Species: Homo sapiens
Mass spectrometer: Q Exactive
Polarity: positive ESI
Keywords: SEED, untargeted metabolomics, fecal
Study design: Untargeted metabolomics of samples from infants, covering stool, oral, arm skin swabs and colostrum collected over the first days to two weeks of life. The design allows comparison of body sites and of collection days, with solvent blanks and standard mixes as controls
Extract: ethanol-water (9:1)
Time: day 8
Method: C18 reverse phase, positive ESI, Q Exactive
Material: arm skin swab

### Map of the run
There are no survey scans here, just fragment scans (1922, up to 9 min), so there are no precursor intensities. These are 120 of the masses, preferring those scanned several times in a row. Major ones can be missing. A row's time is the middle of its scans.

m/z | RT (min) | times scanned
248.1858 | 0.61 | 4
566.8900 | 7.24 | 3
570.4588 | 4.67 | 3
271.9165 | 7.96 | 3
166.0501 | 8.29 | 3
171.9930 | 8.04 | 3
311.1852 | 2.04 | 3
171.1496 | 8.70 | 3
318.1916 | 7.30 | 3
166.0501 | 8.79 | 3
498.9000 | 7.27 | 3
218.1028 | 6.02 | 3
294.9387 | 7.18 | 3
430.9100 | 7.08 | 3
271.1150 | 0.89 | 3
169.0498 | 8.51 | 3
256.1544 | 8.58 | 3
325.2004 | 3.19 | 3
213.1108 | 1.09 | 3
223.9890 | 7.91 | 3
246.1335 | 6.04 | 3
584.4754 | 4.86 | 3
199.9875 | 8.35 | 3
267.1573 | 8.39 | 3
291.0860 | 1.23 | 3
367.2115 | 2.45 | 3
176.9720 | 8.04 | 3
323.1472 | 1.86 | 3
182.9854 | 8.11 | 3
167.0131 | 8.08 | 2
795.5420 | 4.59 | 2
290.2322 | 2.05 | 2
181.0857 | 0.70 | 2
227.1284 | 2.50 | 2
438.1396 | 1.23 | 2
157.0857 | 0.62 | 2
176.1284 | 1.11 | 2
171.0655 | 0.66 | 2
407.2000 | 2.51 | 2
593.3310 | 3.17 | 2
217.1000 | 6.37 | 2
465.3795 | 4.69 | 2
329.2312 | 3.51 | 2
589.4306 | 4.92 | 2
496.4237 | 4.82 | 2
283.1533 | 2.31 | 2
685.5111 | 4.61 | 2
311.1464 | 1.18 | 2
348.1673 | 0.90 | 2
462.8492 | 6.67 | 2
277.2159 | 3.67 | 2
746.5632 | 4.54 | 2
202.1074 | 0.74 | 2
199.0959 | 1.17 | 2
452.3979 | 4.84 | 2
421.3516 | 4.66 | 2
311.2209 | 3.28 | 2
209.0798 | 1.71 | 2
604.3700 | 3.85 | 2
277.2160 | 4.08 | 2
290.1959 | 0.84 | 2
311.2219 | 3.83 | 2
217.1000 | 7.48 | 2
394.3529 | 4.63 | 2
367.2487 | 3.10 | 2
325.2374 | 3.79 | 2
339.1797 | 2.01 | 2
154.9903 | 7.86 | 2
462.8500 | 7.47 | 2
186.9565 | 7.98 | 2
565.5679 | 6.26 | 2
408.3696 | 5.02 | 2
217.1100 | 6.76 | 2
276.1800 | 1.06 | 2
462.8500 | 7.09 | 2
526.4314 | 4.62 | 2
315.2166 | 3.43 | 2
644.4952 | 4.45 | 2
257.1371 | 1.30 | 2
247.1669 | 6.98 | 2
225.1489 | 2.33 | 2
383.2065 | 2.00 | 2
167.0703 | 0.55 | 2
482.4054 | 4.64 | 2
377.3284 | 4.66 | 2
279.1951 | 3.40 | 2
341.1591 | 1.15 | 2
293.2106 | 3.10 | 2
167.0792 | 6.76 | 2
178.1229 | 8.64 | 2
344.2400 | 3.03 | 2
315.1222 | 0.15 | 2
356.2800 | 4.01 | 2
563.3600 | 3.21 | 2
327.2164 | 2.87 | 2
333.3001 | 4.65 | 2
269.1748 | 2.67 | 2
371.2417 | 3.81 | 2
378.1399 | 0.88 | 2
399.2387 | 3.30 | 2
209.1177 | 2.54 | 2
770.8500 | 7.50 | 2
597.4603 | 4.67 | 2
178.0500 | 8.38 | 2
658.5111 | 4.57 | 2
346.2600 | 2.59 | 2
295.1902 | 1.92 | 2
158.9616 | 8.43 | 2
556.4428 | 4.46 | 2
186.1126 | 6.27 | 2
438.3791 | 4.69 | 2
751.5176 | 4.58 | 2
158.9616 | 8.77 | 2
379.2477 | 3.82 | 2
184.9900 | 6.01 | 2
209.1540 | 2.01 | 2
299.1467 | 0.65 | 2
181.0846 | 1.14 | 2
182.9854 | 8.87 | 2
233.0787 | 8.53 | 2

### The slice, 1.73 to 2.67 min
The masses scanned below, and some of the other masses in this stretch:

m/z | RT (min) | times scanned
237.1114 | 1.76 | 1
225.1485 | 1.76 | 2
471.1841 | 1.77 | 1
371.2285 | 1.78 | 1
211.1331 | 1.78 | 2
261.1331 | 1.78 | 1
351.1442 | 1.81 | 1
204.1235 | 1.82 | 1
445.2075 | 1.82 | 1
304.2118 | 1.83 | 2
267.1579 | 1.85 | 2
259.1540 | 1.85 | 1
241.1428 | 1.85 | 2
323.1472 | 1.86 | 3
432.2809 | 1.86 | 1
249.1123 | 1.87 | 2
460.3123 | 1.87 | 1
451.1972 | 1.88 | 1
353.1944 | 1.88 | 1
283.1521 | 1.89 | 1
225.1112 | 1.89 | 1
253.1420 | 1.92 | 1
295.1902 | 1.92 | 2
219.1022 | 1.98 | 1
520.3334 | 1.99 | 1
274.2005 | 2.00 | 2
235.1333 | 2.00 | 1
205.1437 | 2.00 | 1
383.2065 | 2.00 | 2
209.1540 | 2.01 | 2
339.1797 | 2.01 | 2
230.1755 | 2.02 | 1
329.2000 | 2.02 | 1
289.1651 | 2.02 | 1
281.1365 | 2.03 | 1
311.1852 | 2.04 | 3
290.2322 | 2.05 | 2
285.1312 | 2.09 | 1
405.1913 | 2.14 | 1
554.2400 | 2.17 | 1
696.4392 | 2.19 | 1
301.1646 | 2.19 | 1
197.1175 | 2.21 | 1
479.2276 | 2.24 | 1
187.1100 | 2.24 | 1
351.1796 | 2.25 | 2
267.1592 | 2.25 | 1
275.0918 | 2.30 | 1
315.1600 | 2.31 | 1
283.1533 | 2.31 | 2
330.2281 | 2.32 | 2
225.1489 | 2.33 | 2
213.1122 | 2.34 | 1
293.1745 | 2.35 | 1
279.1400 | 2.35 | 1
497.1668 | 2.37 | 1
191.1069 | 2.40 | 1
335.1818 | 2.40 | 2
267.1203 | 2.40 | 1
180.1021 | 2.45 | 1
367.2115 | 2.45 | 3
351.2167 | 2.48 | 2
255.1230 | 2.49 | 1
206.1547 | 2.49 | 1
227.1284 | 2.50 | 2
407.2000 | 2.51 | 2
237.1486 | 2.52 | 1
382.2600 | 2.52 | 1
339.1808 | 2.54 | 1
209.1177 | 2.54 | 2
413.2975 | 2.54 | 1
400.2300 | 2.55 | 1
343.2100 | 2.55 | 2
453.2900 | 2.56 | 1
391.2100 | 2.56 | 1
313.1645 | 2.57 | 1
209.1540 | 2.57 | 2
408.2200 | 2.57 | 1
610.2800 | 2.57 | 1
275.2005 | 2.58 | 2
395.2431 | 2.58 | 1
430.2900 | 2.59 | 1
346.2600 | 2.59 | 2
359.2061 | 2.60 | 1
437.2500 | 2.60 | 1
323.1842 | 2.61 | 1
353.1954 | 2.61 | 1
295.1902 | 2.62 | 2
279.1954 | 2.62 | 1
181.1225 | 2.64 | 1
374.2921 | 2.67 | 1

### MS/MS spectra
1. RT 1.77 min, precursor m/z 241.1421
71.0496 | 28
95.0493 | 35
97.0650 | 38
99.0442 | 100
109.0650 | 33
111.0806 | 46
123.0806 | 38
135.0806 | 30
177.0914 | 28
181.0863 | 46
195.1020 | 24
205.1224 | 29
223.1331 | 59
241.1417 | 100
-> Tentative formulas, best first: C13H21O4+, score 0.87. The first would be C13H20O4 as [M+H]+. Under C13H21O4+: assigned ions: 223.1331 C13H19O3+, 205.1224 C13H17O2+, 195.1020 C11H15O3+, 181.0863 C10H13O3+, 177.0914 C11H13O2+, 111.0806 C7H11O+, 109.0650 C7H9O+, 99.0442 C5H7O2+, 97.0650 C6H9O+, 95.0493 C6H7O+, 71.0496 C4H7O+.

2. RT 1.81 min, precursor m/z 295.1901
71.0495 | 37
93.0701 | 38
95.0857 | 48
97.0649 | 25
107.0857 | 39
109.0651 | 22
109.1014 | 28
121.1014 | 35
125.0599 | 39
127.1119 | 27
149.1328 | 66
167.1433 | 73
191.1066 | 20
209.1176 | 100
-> C17H27O4+; most likely C17H26O4 as [M+H]+. No structure assigned. Confidence 0.73.
Peaks:
  209.1176 = C12H17O3+ (loss of C5H10O)
  191.1066 = C12H15O2+
  167.1433 = C11H19O+
  149.1328 = C11H17+
  127.1119 = C8H15O+
  125.0599 = C7H9O2+
  109.1014 = C8H13+
  109.0651 = C7H9O+
  107.0857 = C8H11+
  97.0649 = C6H9O+
  95.0857 = C7H11+
  93.0701 = C7H9+
  71.0495 = C4H7O+

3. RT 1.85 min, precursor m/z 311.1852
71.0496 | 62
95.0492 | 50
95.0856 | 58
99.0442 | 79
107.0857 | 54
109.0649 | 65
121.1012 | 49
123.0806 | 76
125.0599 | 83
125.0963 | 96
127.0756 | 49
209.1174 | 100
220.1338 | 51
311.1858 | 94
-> Tentative composition C15H28NaO5+. Another ion of the same compound would help confirm this. Confidence 0.63.
Peaks:
  311.1858 = precursor
  209.1174 = C12H17O3+
  127.0756 = C7H11O2+
  125.0599 = C7H9O2+
  109.0649 = C7H9O+
  107.0857 = C8H11+
  99.0442 = C5H7O2+
  95.0856 = C7H11+
  95.0492 = C6H7O+
  71.0496 = C4H7O+

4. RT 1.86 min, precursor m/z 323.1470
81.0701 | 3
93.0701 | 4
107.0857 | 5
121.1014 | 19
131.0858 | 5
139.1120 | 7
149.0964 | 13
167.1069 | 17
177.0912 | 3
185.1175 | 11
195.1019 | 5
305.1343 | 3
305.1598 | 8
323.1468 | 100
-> C15H24NaO6+; most likely C15H24O6 as [M+Na]+. No structure assigned. Confidence 0.81.
Peaks:
  323.1468 = precursor
  305.1343 = C15H22NaO5+ (loss of H2O)
  195.1019 = C11H15O3+
  185.1175 = C10H17O3+
  177.0912 = C11H13O2+
  167.1069 = C10H15O2+
  149.0964 = C10H13O+
  139.1120 = C9H15O+
  131.0858 = C10H11+
  107.0857 = C8H11+
  93.0701 = C7H9+
  81.0701 = C6H9+

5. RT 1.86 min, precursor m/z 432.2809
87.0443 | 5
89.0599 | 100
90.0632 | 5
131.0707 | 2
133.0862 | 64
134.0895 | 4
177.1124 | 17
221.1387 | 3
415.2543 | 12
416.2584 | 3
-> [M+NH4]+ of C18H38O10, probably Nonaethylene glycol, OCCOCCOCCOCCOCCOCCOCCOCCOCCO. Confidence 0.88. Class: Organooxygen compounds.
Chance of each structure for C18H38O10 [M+NH4]+:
  Nonaethylene glycol, OCCOCCOCCOCCOCCOCCOCCOCCOCCO 88%
  other 12%
Peaks:
  415.2543 = C18H39O10+ (loss of NH3)
  177.1124 = C8H17O4+ from *CCOCCOCCOCCO
  133.0862 = C6H13O3+ from *CCOCCOCCO
  89.0599 = C4H9O2+ from *CCOCCO
  87.0443 = C4H7O2+

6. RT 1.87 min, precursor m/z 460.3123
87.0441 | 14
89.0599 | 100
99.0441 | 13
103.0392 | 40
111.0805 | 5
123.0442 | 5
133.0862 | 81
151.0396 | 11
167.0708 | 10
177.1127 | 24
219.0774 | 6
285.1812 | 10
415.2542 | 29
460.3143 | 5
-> C20H46NO10+; most likely C20H42O10 as [M+NH4]+. No structure assigned. Confidence 0.82. Class: Organooxygen compounds.
Chance of each structure for C20H42O10 [M+NH4]+:
  PEG-10EO, CCOCCOCCOCCOCCOCCOCCOCCOCCOCCO 54%
  other 46%
Peaks:
  460.3143 = precursor
  415.2542 = C18H39O10+ (loss of C2H7N)
  177.1127 = C8H17O4+
  167.0708 = C9H11O3+
  151.0396 = C8H7O3+
  133.0862 = C6H13O3+
  123.0442 = C7H7O2+
  111.0805 = C7H11O+
  103.0392 = C4H7O3+
  99.0441 = C5H7O2+
  89.0599 = C4H9O2+
  87.0441 = C4H7O2+

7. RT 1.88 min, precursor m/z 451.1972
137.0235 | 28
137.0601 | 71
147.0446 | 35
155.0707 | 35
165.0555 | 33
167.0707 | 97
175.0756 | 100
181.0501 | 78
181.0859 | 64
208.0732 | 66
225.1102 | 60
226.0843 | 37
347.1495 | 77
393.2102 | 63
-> C23H31O9+; most likely C23H30O9 as [M+H]+. No structure assigned. Confidence 0.87.
Peaks:
  347.1495 = C19H23O6+
  226.0843 = C11H14O5+•
  208.0732 = C11H12O4+•
  181.0859 = C10H13O3+
  181.0501 = C9H9O4+
  175.0756 = C11H11O2+
  167.0707 = C9H11O3+
  165.0555 = C9H9O3+
  155.0707 = C8H11O3+
  147.0446 = C9H7O2+
  137.0601 = C8H9O2+
  137.0235 = C7H5O3+

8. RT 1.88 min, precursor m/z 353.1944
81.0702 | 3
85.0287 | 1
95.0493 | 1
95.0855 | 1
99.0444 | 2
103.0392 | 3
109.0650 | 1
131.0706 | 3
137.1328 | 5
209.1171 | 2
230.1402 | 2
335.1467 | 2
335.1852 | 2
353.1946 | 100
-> Tentative composition C17H30NaO6+. A better scan would help confirm this. Confidence 0.82.
Peaks:
  353.1946 = precursor
  335.1852 = C17H28NaO5+ (loss of H2O)
  209.1171 = C12H17O3+
  137.1328 = C10H17+
  131.0706 = C6H11O3+
  109.0650 = C7H9O+
  103.0392 = C4H7O3+
  99.0444 = C5H7O2+
  95.0855 = C7H11+
  95.0493 = C6H7O+
  85.0287 = C4H5O2+
  81.0702 = C6H9+

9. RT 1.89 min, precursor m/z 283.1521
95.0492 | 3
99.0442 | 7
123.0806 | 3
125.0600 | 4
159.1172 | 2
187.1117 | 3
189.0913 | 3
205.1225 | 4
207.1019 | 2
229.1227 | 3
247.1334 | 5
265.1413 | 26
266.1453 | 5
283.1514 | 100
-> Tentative formulas, best first: C13H24NaO5+, score 0.15. Losses from the precursor: H2O to 265.1413. Low-mass fragments fit 159.1172 C12H15+.

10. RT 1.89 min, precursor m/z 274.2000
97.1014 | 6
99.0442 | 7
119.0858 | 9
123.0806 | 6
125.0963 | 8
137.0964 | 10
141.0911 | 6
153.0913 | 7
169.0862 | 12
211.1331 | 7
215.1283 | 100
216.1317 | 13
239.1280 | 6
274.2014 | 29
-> C14H28NO4+; most likely C14H28NO4 as [M]+. No structure assigned. Confidence 0.84.
Chance of each structure for C14H28NO4 [M]+:
  2-(8-carboxyoctanoyloxy)ethyl-trimethylazanium, C[N+](C)(C)CCOC(=O)CCCCCCCC(=O)O (in silico) 11%
  other 89%
Peaks:
  274.2014 = precursor
  215.1283 = C11H19O4+ (loss of C3H9N)
  211.1331 = C12H19O3+
  141.0911 = C8H13O2+
  137.0964 = C9H13O+
  119.0858 = C9H11+
  99.0442 = C5H7O2+
  97.1014 = C7H13+

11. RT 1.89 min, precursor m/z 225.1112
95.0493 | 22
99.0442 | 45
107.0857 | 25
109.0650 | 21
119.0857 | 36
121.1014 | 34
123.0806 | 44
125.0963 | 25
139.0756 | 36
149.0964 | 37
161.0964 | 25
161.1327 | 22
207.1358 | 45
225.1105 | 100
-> Low-mass fragments fit 119.0857 C9H11+, 107.0857 C8H11+.

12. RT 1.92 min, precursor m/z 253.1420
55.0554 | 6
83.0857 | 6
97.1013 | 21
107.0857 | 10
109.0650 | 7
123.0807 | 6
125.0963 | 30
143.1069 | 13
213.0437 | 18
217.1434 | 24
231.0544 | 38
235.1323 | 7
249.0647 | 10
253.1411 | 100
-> Losses from the precursor: H2O to 235.1323. Low-mass fragments fit 107.0857 C8H11+, 97.1013 C7H13+, 83.0857 C6H11+, 55.0554 C4H7+.

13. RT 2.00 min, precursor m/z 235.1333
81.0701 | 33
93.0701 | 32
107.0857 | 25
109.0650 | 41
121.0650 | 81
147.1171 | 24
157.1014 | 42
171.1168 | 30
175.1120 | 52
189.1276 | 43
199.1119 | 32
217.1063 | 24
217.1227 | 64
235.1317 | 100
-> Ion formula C14H19O3+; adduct and structure open. Confidence 1.00.
Peaks:
  235.1317 = precursor
  217.1227 = C14H17O2+ (loss of H2O)
  199.1119 = C14H15O+ (loss of 2 H2O)
  189.1276 = C13H17O+ (loss of CH2O2)
  175.1120 = C12H15O+ (loss of C2H4O2)
  171.1168 = C13H15+ (loss of CH2O2 + H2O)
  157.1014 = C12H13+ (loss of C2H6O3)
  147.1171 = C11H15+ (loss of C3H4O3)
  121.0650 = C8H9O+
  109.0650 = C7H9O+
  107.0857 = C8H11+
  93.0701 = C7H9+
  81.0701 = C6H9+

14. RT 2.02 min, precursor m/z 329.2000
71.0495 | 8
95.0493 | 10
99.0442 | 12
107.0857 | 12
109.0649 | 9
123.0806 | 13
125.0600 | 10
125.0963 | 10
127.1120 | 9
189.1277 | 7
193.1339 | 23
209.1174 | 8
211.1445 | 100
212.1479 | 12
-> Tentative formulas, best first: C15H29N4O2S+, score 0.09. Low-mass fragments fit 107.0857 C8H11+.

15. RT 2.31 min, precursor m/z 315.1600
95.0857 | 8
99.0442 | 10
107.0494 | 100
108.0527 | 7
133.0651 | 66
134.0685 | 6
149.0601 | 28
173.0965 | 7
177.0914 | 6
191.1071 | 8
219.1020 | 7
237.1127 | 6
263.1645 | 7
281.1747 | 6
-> Likely Platyphyllonol, O=C(CCc1ccc(O)cc1)CC(O)CCc1ccc(O)cc1 or a close isomer (C19H22O4, [M+H]+). Confidence 0.78.
Chance of each structure for C19H22O4 [M+H]+:
  Platyphyllonol, O=C(CCc1ccc(O)cc1)CC(O)CCc1ccc(O)cc1 37%
  other 63%
Peaks:
  237.1127 = C13H17O4+ (loss of C6H6)
  219.1020 = C13H15O3+ (loss of C6H8O)
  191.1071 = C12H15O2+
  177.0914 = C11H13O2+
  173.0965 = C12H13O+
  149.0601 = C9H9O2+
  133.0651 = C9H9O+
  107.0494 = C7H7O+
  99.0442 = C5H7O2+
  95.0857 = C7H11+

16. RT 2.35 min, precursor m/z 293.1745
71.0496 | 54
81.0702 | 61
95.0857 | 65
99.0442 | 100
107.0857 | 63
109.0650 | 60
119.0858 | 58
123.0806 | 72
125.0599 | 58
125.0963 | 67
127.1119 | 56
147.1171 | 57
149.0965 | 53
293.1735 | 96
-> Ion formula C17H25O4+; adduct and structure open. A better scan would help confirm this. Confidence 0.94.
Peaks:
  293.1735 = precursor
  149.0965 = C10H13O+
  147.1171 = C11H15+
  127.1119 = C8H15O+
  125.0599 = C7H9O2+
  119.0858 = C9H11+
  109.0650 = C7H9O+
  107.0857 = C8H11+
  99.0442 = C5H7O2+
  95.0857 = C7H11+
  81.0702 = C6H9+
  71.0496 = C4H7O+

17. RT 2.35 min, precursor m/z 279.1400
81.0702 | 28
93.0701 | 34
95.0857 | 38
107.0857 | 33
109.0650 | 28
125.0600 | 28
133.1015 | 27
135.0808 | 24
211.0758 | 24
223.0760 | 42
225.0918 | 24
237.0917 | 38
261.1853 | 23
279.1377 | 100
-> Appears at about the same time as scan 15, and together they fit one molecule, C19H22O4, as [M+H]+ there and [M+H-2H2O]+ here. That would make the ion C19H19O2+.
Peaks:
  279.1377 = precursor
  237.0917 = C16H13O2+ (loss of C3H6)
  225.0918 = C15H13O2+ (loss of C4H6)
  223.0760 = C15H11O2+ (loss of C4H8)
  211.0758 = C14H11O2+ (loss of C5H8)
  133.1015 = C10H13+
  125.0600 = C7H9O2+
  109.0650 = C7H9O+
  107.0857 = C8H11+
  95.0857 = C7H11+
  93.0701 = C7H9+
  81.0702 = C6H9+

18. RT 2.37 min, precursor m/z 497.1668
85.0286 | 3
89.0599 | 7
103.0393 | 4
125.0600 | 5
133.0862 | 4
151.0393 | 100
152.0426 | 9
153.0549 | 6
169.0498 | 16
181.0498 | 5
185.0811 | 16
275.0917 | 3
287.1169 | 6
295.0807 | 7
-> Tentatively COc1cc(C(=O)OCC2OC(Oc3cc(OC)c(OC)c(OC)c3)C(O)C(O)C2O)ccc1O or a related isomer (C23H28O12, [M+H]+). Confidence 0.52.
Peaks:
  295.0807 = C14H15O7+
  185.0811 = C9H13O4+
  181.0498 = C9H9O4+
  169.0498 = C8H9O4+
  153.0549 = C8H9O3+
  151.0393 = C8H7O3+
  125.0600 = C7H9O2+
  103.0393 = C4H7O3+
  89.0599 = C4H9O2+

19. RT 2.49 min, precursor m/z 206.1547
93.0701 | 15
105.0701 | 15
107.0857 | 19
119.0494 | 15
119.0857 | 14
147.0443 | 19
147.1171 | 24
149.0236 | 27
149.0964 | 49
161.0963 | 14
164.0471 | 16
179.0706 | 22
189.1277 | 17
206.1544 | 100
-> Ion formula C13H20NO+; adduct and structure open. Confidence 0.95.
Peaks:
  206.1544 = precursor
  189.1277 = C13H17O+ (loss of NH3)
  161.0963 = C11H13O+ (loss of C2H7N)
  149.0964 = C10H13O+ (loss of C3H7N)
  147.1171 = C11H15+ (loss of C2H5NO)
  119.0857 = C9H11+ (loss of C4H9NO)
  119.0494 = C8H7O+ (loss of C5H13N)
  107.0857 = C8H11+ (loss of C5H9NO)
  105.0701 = C8H9+
  93.0701 = C7H9+

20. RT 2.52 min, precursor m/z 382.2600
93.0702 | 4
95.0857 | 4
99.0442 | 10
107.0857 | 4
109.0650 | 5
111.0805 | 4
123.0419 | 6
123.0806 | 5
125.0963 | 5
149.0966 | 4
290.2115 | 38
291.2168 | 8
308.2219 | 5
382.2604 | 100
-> Tentative composition C21H36NO5+. Confidence 0.73.
Peaks:
  382.2604 = precursor
  308.2219 = C18H30NO3+ (loss of C3H6O2)
  290.2115 = C18H28NO2+ (loss of C3H8O3)
  149.0966 = C10H13O+
  111.0805 = C7H11O+
  109.0650 = C7H9O+
  107.0857 = C8H11+
  99.0442 = C5H7O2+
  95.0857 = C7H11+
  93.0702 = C7H9+

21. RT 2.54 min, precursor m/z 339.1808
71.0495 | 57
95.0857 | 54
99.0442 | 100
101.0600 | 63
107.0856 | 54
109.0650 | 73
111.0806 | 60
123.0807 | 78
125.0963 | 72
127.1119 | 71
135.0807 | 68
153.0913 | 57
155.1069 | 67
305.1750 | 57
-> Ion formula C18H27O6+; adduct and structure open. A better scan would help confirm this. Confidence 0.95.
Peaks:
  155.1069 = C9H15O2+
  153.0913 = C9H13O2+
  127.1119 = C8H15O+
  111.0806 = C7H11O+
  109.0650 = C7H9O+
  107.0856 = C8H11+
  101.0600 = C5H9O2+
  99.0442 = C5H7O2+
  95.0857 = C7H11+
  71.0495 = C4H7O+

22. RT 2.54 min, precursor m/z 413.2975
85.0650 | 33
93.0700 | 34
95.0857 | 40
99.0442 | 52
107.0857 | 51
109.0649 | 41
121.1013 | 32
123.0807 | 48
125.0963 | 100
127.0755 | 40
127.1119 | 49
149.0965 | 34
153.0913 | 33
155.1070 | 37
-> Low-mass fragments fit 107.0857 C8H11+, 95.0857 C7H11+, 93.0700 C7H9+.

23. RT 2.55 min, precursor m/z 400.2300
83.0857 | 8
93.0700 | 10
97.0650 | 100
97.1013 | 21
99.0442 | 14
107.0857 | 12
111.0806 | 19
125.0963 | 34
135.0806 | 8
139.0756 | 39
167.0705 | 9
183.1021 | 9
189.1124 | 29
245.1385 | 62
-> Tentative composition C18H35NNaO7+. Another ion of the same compound would help confirm this. Confidence 0.86.
Peaks:
  245.1385 = C12H21O5+
  189.1124 = C9H17O4+
  183.1021 = C10H15O3+
  167.0705 = C9H11O3+
  139.0756 = C8H11O2+
  111.0806 = C7H11O+
  107.0857 = C8H11+
  99.0442 = C5H7O2+
  97.1013 = C7H13+
  97.0650 = C6H9O+
  93.0700 = C7H9+
  83.0857 = C6H11+

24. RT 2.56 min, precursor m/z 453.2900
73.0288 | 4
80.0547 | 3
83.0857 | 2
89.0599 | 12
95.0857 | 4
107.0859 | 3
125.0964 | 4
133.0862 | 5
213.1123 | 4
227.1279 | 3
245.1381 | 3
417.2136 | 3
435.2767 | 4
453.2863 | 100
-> Tentative formulas, best first: C22H47O5P2+, score 0.15. Low-mass fragments fit 107.0859 C8H11+, 95.0857 C7H11+, 89.0599 C4H9O2+, 83.0857 C6H11+, 73.0288 C3H5O2+.

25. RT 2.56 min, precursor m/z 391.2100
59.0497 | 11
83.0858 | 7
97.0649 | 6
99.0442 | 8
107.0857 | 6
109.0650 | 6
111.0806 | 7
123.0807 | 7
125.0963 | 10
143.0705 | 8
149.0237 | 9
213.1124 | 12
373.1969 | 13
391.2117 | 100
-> Tentative composition C22H31O6+. A better scan would help confirm this. Confidence 0.61.
Peaks:
  391.2117 = precursor
  213.1124 = C11H17O4+
  149.0237 = C8H5O3+
  143.0705 = C7H11O3+
  111.0806 = C7H11O+
  109.0650 = C7H9O+
  107.0857 = C8H11+
  99.0442 = C5H7O2+
  97.0649 = C6H9O+
  83.0858 = C6H11+
  59.0497 = C3H7O+

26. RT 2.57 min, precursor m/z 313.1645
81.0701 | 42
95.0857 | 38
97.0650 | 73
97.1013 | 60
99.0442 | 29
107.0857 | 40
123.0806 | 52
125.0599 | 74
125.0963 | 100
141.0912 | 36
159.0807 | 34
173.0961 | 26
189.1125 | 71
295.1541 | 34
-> Tentative composition C16H25O6+. Confidence 0.56.
Peaks:
  295.1541 = C16H23O5+ (loss of H2O)
  189.1125 = C9H17O4+
  159.0807 = C11H11O+
  141.0912 = C8H13O2+
  125.0599 = C7H9O2+
  107.0857 = C8H11+
  99.0442 = C5H7O2+
  97.1013 = C7H13+
  97.0650 = C6H9O+
  95.0857 = C7H11+
  81.0701 = C6H9+

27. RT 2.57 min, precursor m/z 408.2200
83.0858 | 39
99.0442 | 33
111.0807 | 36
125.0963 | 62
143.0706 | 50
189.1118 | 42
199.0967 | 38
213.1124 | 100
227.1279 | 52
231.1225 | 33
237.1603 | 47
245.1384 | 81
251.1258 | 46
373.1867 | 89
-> C18H34NO9+; most likely C18H30O9 as [M+NH4]+. No structure assigned. Confidence 0.79.
Peaks:
  373.1867 = C18H29O8+ (loss of H2O + NH3)
  245.1384 = C12H21O5+
  231.1225 = C11H19O5+
  227.1279 = C12H19O4+
  213.1124 = C11H17O4+
  199.0967 = C10H15O4+
  189.1118 = C9H17O4+
  143.0706 = C7H11O3+
  111.0807 = C7H11O+
  99.0442 = C5H7O2+
  83.0858 = C6H11+

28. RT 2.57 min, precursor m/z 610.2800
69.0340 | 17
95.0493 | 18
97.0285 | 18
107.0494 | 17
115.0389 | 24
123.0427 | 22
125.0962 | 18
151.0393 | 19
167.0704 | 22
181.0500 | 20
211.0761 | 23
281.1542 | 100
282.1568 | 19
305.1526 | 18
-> Tentative formulas, best first: C37H40NO7+, score 0.24. Low-mass fragments fit 115.0389 C5H7O3+, 69.0340 C4H5O+.

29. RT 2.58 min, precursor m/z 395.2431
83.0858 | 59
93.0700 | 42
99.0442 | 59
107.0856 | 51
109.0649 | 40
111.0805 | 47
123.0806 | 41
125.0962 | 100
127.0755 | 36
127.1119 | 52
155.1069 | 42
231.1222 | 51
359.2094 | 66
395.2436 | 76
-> C22H35O6+; most likely C22H34O6 as [M+H]+. No structure assigned. A better scan would help confirm this. Confidence 0.75.
Peaks:
  395.2436 = precursor
  231.1222 = C11H19O5+
  155.1069 = C9H15O2+
  127.1119 = C8H15O+
  127.0755 = C7H11O2+
  111.0805 = C7H11O+
  109.0649 = C7H9O+
  107.0856 = C8H11+
  99.0442 = C5H7O2+
  93.0700 = C7H9+
  83.0858 = C6H11+

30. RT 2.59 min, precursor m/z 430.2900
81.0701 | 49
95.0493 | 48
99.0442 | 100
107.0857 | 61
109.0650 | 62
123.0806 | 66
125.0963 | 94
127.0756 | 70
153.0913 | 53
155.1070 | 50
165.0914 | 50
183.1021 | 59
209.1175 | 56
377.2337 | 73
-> Low-mass fragments fit 107.0857 C8H11+, 81.0701 C6H9+.

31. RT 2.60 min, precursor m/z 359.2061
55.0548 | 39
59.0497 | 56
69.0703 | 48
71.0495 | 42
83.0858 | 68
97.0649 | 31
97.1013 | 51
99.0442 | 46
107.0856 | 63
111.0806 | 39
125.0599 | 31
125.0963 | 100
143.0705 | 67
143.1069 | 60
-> C18H31O7+; most likely C18H30O7 as [M+H]+. No structure assigned. Confidence 0.79.
Peaks:
  143.1069 = C8H15O2+
  143.0705 = C7H11O3+
  125.0599 = C7H9O2+
  111.0806 = C7H11O+
  107.0856 = C8H11+
  99.0442 = C5H7O2+
  97.1013 = C7H13+
  97.0649 = C6H9O+
  83.0858 = C6H11+
  71.0495 = C4H7O+
  69.0703 = C5H9+
  59.0497 = C3H7O+
  55.0548 = C4H7+

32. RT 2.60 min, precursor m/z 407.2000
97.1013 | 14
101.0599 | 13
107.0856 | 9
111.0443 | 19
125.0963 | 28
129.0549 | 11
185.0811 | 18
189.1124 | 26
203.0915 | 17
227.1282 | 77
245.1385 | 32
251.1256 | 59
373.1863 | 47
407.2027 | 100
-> Tentative composition C16H28N6NaO5+. This spectrum alone may not be enough to confirm it. Confidence 0.57.
Peaks:
  407.2027 = precursor
  129.0549 = C6H9O3+
  111.0443 = C6H7O2+
  107.0856 = C8H11+
  101.0599 = C5H9O2+
  97.1013 = C7H13+

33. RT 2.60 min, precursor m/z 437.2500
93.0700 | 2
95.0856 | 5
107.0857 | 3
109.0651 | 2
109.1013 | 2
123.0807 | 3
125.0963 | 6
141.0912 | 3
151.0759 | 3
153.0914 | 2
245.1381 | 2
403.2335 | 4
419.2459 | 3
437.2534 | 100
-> Low-mass fragments fit 109.1013 C8H13+, 107.0857 C8H11+, 95.0856 C7H11+, 93.0700 C7H9+.

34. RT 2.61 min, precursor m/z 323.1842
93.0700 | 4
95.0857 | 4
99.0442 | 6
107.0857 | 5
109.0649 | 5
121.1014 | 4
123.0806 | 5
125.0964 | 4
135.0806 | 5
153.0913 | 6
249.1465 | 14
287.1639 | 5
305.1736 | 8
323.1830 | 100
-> Elutes with scan 31, and together they fit one molecule, C18H30O7, as [M+H]+ there and [M+H-2H2O]+ here. From this scan alone: Tentative formulas, best first: C16H28NaO5+, score 0.10. Losses from the precursor: H2O to 305.1736, 2 H2O to 287.1639. Low-mass fragments fit 107.0857 C8H11+, 95.0857 C7H11+, 93.0700 C7H9+.

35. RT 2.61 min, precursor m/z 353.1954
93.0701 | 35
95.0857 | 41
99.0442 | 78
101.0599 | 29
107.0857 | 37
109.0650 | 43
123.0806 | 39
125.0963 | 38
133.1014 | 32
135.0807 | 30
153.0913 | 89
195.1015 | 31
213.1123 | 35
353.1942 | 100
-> C19H29O6+; most likely C19H28O6 as [M+H]+. No structure assigned. Confidence 0.85.
Peaks:
  353.1942 = precursor
  213.1123 = C11H17O4+
  195.1015 = C11H15O3+
  153.0913 = C9H13O2+
  133.1014 = C10H13+
  109.0650 = C7H9O+
  107.0857 = C8H11+
  101.0599 = C5H9O2+
  99.0442 = C5H7O2+
  95.0857 = C7H11+
  93.0701 = C7H9+

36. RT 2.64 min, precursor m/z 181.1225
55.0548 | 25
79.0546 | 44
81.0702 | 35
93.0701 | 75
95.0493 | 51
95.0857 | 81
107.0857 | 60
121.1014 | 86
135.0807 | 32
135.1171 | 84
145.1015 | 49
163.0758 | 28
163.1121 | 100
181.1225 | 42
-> Level 3: C11H16O2 | [M+H]+ | Dihydroactinidiolide or isomer | CC1(C)CCCC2(C)OC(=O)C=C12.
Peaks:
  181.1225 = precursor
  163.1121 = C11H15O+ (loss of H2O)
  145.1015 = C11H13+ (loss of 2 H2O)
  135.1171 = C10H15+ (loss of CH2O2)
  107.0857 = C8H11+ (loss of C3H6O2)
  95.0857 = C7H11+ (loss of C4H6O2)
  95.0493 = C6H7O+ (loss of C5H10O)
  93.0701 = C7H9+ (loss of C4H8O2)
  81.0702 = C6H9+
  79.0546 = C6H7+
  55.0548 = C4H7+

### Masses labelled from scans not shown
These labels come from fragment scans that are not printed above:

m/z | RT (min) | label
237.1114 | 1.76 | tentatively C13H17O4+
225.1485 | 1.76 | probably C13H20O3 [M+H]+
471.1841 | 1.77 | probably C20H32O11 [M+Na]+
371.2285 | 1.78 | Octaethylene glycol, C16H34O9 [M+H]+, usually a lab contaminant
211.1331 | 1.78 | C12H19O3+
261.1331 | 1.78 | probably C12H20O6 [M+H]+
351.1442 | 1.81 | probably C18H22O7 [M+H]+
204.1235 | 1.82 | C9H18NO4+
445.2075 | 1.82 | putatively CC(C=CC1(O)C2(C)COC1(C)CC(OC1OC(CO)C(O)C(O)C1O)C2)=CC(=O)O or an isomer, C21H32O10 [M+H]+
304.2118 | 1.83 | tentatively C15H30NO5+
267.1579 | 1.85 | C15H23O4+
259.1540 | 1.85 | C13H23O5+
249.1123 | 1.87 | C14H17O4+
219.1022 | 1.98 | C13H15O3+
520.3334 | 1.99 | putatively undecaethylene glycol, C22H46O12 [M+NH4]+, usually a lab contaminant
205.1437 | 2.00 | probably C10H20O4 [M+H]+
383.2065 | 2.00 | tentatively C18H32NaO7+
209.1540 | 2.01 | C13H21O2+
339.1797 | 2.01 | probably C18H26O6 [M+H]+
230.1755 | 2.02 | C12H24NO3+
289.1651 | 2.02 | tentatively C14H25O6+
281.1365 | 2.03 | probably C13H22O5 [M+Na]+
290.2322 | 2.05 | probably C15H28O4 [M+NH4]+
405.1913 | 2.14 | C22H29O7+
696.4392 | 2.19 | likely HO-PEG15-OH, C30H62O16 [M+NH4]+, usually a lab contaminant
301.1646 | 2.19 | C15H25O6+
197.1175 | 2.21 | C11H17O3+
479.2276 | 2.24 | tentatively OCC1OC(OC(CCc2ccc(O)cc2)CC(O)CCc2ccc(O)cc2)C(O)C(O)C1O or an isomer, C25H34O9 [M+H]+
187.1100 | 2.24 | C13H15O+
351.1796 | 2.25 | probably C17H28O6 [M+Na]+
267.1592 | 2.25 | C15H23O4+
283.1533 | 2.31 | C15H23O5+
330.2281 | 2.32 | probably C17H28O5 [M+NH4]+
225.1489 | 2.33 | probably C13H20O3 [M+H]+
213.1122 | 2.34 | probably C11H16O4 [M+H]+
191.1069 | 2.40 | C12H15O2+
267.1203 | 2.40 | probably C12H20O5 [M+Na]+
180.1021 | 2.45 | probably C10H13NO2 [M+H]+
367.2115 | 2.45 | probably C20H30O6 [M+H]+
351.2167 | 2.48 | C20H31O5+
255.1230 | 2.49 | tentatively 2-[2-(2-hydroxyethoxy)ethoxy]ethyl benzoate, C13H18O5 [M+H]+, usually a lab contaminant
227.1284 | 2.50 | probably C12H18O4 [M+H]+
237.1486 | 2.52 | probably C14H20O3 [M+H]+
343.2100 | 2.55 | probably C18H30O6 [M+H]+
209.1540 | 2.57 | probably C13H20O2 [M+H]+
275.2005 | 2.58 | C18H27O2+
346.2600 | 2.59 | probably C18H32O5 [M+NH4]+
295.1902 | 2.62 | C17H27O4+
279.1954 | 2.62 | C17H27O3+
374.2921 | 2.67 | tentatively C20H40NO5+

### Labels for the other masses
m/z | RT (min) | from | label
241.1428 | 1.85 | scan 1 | unlabelled
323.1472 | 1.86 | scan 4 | probably C15H24O6 [M+Na]+
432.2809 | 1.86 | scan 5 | likely Nonaethylene glycol, C18H38O10 [M+NH4]+, usually a lab contaminant
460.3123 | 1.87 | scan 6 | probably C20H42O10 [M+NH4]+
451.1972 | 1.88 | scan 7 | probably C23H30O9 [M+H]+
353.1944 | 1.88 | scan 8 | tentatively C17H30NaO6+
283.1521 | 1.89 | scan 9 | unlabelled
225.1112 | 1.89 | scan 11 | unlabelled
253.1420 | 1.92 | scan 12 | unlabelled
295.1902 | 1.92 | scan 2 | probably C17H26O4 [M+H]+
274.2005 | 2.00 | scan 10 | probably C14H28NO4 [M]+
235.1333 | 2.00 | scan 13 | C14H19O3+
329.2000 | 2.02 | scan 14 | unlabelled
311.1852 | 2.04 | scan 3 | tentatively C15H28NaO5+
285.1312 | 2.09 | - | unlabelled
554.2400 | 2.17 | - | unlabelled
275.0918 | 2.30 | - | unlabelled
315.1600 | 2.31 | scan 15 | likely Platyphyllonol or an isomer, C19H22O4 [M+H]+
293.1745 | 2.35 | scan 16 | probably C17H25O4+
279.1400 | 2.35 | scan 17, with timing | probably [M+H-2H2O]+ of the molecule that gives 315.1600 (likely Platyphyllonol or an isomer)
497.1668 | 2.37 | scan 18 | tentatively COc1cc(C(=O)OCC2OC(Oc3cc(OC)c(OC)c(OC)c3)C(O)C(O)C2O)ccc1O or an isomer, C23H28O12 [M+H]+
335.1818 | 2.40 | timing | probably [M+Na]+ of the molecule that gives 330.2281 (C17H28O5)
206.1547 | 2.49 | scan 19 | C13H20NO+
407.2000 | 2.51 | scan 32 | tentatively C16H28N6NaO5+
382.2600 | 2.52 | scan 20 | tentatively C21H36NO5+
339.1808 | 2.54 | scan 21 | probably C18H27O6+
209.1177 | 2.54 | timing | probably [M+H-H2O]+ of the molecule that gives 227.1284 (C12H18O4)
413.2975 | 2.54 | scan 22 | unlabelled
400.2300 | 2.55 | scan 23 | tentatively C18H35NNaO7+
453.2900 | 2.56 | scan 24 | unlabelled
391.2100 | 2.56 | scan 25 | tentatively C22H31O6+
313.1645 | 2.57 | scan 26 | tentatively C16H25O6+
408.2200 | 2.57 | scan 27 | probably C18H30O9 [M+NH4]+
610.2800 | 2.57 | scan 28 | unlabelled
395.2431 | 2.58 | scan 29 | probably C22H34O6 [M+H]+
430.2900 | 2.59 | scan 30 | unlabelled
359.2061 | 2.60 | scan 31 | probably C18H30O7 [M+H]+
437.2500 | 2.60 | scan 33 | unlabelled
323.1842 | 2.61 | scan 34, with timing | probably [M+H-2H2O]+ of the molecule that gives 359.2061 (C18H30O7)
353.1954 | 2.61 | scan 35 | probably C19H28O6 [M+H]+
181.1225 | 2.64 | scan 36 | tentatively Dihydroactinidiolide or an isomer, C11H16O2 [M+H]+

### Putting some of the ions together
- At 2.31 min, 2 masses probably come from one molecule, likely Platyphyllonol or an isomer (C19H22O4): 315.1600 [M+H]+ and 279.1400 [M+H-2H2O]+.
- At 2.32 min, 2 masses probably come from one molecule, C17H28O5: 330.2281 [M+NH4]+ and 335.1818 [M+Na]+.
- At 2.50 min, 2 masses probably come from one molecule, C12H18O4: 227.1284 [M+H]+ and 209.1177 [M+H-H2O]+.
- At 2.60 min, 2 masses probably come from one molecule, C18H30O7: 359.2061 [M+H]+ and 323.1842 [M+H-2H2O]+.